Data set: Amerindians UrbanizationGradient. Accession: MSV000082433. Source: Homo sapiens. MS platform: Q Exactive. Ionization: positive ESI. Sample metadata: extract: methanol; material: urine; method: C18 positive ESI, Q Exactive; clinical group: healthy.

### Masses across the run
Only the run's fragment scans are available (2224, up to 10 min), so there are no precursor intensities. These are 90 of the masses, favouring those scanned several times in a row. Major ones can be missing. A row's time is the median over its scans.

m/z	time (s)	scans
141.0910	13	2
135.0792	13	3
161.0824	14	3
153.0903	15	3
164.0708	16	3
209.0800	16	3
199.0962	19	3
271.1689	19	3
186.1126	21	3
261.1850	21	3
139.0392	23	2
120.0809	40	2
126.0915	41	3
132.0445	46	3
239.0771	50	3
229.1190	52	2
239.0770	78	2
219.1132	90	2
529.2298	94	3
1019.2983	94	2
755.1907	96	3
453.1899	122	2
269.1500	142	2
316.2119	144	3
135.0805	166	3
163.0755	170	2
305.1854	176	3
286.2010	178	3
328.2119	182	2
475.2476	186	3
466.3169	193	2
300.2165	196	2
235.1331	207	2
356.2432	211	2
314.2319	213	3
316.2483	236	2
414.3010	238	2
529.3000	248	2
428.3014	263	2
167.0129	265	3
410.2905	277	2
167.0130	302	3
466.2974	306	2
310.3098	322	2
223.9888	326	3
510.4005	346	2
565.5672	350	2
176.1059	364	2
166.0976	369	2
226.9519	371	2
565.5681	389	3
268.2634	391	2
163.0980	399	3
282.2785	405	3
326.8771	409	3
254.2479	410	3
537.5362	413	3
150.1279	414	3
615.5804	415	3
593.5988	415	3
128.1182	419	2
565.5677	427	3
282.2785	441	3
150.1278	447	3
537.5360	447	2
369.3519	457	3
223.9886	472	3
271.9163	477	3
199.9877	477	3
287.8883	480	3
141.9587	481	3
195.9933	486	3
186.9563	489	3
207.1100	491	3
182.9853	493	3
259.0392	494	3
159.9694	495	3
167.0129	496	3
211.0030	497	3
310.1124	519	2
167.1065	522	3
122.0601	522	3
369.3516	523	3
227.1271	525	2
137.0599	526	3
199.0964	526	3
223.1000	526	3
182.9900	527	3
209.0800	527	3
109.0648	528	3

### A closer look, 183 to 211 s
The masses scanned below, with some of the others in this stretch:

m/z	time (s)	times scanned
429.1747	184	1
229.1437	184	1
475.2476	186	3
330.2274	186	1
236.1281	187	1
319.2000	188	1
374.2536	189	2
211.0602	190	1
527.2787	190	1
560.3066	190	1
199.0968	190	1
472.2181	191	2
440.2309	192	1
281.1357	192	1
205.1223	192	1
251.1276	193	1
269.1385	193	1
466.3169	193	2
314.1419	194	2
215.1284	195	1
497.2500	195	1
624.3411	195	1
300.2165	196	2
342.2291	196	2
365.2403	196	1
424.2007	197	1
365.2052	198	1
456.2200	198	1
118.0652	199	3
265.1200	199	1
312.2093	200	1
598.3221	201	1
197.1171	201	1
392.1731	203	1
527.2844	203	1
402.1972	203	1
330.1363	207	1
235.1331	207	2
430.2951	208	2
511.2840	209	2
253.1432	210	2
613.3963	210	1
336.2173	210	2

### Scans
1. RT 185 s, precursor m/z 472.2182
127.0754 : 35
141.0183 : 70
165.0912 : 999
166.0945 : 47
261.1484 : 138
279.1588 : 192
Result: Likely alpha-CEHC glucuronide, Cc1c(C)c2c(c(C)c1OC1OC(C(=O)O)C(O)C(O)C1O)CCC(C)(CCC(=O)O)O2 or a close isomer (C22H30O10, [M+NH4]+). Likely class: Organooxygen compounds.
Structure candidates for C22H30O10 [M+NH4]+, most likely first: 0.36 alpha-CEHC glucuronide, Cc1c(C)c2c(c(C)c1OC1OC(C(=O)O)C(O)C(O)C1O)CCC(C)(CCC(=O)O)O2; 0.64 something else

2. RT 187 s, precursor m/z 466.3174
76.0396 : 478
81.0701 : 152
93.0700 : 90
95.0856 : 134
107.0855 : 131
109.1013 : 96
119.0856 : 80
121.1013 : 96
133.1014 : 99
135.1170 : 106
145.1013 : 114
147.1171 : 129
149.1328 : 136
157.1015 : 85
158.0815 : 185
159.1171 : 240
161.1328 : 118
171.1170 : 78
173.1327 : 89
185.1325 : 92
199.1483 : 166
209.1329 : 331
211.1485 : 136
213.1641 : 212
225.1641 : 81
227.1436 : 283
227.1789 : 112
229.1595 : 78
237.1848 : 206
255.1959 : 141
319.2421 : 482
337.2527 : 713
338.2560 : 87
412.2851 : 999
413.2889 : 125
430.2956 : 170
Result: glycocholic acid, C26H43NO6, [M+H]+, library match (level 2). SMILES C1CC(O)CC2CC(O)C3C(CC(O)C4(C)C(C(C)CCC(O)=NCC(=O)O)CCC34)C12C

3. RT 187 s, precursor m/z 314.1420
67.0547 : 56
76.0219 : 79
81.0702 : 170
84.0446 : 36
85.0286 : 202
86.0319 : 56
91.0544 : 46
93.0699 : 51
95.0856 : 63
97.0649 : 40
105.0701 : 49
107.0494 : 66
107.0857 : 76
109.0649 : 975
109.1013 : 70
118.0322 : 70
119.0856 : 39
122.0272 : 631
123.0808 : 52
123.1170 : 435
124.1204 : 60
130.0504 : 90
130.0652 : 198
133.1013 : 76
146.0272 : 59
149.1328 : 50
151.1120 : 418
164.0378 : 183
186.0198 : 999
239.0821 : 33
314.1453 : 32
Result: Likely formula C15H23NO4S ([M+H]+, ion C15H24NO4S+). Likely class: Carboxylic acids and derivatives.

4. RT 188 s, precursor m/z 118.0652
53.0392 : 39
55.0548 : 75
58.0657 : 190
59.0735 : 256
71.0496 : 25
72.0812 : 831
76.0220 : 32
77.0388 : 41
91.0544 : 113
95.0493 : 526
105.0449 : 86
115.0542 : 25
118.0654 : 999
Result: Ion formula C8H8N+; adduct and structure open.

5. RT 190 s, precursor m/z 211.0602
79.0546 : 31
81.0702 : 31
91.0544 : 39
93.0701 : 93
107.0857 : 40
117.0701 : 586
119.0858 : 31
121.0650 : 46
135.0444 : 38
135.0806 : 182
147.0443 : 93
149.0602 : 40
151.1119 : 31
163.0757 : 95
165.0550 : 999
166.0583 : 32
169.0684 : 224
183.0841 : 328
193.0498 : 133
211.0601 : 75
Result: Likely formula C10H10O5 ([M+H]+, ion C10H11O5+).

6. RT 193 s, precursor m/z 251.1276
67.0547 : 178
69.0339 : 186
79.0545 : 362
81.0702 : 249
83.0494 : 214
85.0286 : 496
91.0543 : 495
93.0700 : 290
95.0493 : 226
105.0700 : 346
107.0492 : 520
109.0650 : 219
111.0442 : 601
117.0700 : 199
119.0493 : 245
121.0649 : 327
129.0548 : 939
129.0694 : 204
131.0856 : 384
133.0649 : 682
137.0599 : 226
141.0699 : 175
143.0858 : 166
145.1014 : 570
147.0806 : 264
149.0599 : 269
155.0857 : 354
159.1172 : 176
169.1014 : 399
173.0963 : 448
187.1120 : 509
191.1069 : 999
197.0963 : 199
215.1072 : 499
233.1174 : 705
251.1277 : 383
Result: Ion formula C14H19O4+; adduct and structure open.

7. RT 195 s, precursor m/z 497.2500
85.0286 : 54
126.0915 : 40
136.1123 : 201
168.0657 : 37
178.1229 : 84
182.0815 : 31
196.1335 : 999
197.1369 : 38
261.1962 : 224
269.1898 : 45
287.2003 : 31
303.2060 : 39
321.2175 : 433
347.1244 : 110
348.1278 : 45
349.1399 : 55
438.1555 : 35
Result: Ion formula C24H37N2O9+; adduct and structure open. Another ion of the same compound would help confirm this.

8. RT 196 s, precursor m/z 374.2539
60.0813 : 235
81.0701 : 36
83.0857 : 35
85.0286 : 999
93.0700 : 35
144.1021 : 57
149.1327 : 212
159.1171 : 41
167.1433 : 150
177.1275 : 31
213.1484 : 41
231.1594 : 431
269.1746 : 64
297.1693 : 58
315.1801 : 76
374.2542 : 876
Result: Fragments are those of a acylcarnitine. Mass fits CAR 12:1;O2, C19H35NO6, as [M+H]+.

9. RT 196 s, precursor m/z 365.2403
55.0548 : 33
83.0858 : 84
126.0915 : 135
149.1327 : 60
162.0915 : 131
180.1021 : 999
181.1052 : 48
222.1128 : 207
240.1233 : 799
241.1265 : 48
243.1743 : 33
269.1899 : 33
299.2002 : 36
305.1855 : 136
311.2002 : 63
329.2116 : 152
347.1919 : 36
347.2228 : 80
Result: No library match. Formula: undetermined. Low-mass fragments fit 149.1327 C11H17+, 126.0915 C7H12NO+, 83.0858 C6H11+.

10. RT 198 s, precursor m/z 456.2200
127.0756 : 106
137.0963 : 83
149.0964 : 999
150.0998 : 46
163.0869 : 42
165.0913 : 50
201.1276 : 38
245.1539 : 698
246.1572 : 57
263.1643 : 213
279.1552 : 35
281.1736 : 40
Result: Likely formula C22H30O9 ([M+NH4]+, ion C22H34NO9+). Likely class: Organooxygen compounds.

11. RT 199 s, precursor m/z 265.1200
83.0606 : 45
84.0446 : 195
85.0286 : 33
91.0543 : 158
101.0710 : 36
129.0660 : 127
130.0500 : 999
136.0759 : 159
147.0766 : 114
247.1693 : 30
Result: [M+H]+ of C13H16N2O4: Phenylacetylglutamine, NC(=O)CCC(NC(=O)Cc1ccccc1)C(=O)O. Likely class: Carboxylic acids and derivatives.
Structure candidates for C13H16N2O4 [M+H]+, most likely first: 0.96 Phenylacetylglutamine, NC(=O)CCC(NC(=O)Cc1ccccc1)C(=O)O; 0.04 something else

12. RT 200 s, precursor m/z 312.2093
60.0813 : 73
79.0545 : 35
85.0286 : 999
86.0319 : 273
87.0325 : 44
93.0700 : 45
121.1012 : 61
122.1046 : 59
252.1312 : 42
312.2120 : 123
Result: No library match. Formula: undetermined. Low-mass fragments fit 121.1012 C9H13+, 85.0286 C4H5O2+, 60.0813 C3H10N+. Commonly read as 85.0286 (the acylcarnitine marker), though other structures fit.

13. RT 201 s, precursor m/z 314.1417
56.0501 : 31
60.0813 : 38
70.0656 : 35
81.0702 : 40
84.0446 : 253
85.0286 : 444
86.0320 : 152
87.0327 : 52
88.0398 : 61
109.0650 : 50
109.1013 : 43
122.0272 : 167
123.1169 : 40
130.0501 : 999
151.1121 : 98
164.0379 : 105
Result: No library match. Candidate ion formulas, none certain: C15H24NO4S+ 0.37. Low-mass fragments fit 151.1121 C10H15O+, 130.0501 C5H8NO3+, 88.0398 C3H6NO2+, 85.0286 C4H5O2+, 84.0446 C4H6NO+. Commonly read as 85.0286 (the acylcarnitine marker), 84.0446 (glutamate or glutamine fragment), though other structures fit.

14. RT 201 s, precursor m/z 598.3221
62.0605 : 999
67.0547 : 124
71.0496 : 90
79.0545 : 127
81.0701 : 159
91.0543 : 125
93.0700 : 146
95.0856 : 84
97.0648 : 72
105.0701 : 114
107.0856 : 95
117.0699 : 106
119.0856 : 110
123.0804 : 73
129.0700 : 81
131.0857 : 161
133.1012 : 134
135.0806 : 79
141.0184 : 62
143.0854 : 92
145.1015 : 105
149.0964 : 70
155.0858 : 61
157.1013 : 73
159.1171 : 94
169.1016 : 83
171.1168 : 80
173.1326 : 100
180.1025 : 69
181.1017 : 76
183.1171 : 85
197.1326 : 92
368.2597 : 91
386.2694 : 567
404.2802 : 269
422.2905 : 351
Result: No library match. Candidate ion formulas, none certain: C30H48NO11+ 0.72. Losses from the precursor: C6H8O6 to 422.2905. Low-mass fragments fit 133.1012 C10H13+, 131.0857 C10H11+, 93.0700 C7H9+, 81.0701 C6H9+, 62.0605 C2H8NO+.

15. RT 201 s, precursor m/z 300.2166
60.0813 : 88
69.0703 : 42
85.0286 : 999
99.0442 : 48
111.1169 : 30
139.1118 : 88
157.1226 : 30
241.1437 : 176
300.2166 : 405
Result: CAR 9:1, C16H29NO4, [M+H]+; acylcarnitine by its class-specific fragments.

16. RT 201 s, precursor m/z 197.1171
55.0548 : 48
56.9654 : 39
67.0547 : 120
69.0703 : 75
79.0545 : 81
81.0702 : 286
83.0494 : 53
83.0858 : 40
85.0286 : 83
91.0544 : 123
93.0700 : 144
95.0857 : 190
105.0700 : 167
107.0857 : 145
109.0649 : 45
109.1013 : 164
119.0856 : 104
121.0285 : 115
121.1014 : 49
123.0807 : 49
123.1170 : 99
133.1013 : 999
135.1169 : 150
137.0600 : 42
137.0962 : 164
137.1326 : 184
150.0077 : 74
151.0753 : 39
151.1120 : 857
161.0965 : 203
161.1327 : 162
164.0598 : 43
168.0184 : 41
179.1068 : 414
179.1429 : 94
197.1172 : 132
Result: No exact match. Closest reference: Sebacic acid, O=C(O)CCCCCCCCC(=O)O ([M+H-H2O]+ 185.1172), shifted by +12.0000 (+C). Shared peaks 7, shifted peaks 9. Ion formula C11H17O3+. The formula is firmer than the structure.

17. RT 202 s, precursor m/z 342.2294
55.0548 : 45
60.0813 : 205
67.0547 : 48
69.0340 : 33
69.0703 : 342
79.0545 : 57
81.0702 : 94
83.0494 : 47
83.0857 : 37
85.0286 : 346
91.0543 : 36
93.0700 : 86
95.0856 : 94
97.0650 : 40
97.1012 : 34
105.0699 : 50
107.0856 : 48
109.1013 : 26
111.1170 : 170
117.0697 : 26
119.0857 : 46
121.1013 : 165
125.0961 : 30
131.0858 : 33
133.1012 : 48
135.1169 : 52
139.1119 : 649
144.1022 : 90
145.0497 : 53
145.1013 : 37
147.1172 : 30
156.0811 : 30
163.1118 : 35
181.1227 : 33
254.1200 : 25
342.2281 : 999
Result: acylcarnitine; CAR 11:2;O; C18H31NO5; [M+H]+. Only the carbons, unsaturation and extra oxygens of the chain are known.

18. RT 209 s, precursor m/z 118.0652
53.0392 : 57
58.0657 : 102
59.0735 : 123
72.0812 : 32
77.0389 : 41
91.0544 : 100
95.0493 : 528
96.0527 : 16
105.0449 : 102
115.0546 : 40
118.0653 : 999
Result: Ion formula C8H8N+; adduct and structure open.

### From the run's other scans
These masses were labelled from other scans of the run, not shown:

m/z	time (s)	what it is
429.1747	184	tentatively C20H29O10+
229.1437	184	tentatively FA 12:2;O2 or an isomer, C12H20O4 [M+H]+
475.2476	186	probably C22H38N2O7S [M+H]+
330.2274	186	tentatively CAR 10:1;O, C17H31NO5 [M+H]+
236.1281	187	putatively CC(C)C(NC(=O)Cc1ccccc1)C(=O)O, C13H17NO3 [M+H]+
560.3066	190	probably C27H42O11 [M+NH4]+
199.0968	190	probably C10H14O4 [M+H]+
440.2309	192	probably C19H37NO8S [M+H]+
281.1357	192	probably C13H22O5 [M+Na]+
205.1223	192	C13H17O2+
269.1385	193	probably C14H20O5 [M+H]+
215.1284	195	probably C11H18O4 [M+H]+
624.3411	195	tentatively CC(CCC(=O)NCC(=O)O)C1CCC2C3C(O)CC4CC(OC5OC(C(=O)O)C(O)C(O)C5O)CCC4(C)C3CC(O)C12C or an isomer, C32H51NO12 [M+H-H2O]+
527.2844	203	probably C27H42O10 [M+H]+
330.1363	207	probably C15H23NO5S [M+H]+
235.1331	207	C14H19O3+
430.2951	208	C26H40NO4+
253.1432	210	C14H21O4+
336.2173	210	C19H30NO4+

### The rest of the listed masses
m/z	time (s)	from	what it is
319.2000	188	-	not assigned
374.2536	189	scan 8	CAR 12:1;O2, C19H35NO6 [M+H]+
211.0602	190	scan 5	probably C10H10O5 [M+H]+
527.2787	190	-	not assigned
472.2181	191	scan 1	likely alpha-CEHC glucuronide or an isomer, C22H30O10 [M+NH4]+
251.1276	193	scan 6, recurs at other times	C14H19O4+ (perhaps background, or a peak's tail)
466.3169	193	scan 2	putatively glycocholic acid, C26H43NO6 [M+H]+
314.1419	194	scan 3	probably C15H23NO4S [M+H]+
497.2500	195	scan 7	probably C24H37N2O9+
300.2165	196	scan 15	CAR 9:1, C16H29NO4 [M+H]+
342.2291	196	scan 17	CAR 11:2;O, C18H31NO5 [M+H]+
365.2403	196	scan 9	not assigned
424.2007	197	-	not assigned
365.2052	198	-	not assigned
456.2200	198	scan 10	probably C22H30O9 [M+NH4]+
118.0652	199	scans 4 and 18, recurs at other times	probably C8H8N+ (perhaps background, or a peak's tail)
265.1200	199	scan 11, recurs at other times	Phenylacetylglutamine, C13H16N2O4 [M+H]+ (perhaps background, or a peak's tail)
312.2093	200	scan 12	not assigned
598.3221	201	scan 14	not assigned
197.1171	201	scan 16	C11H17O3+
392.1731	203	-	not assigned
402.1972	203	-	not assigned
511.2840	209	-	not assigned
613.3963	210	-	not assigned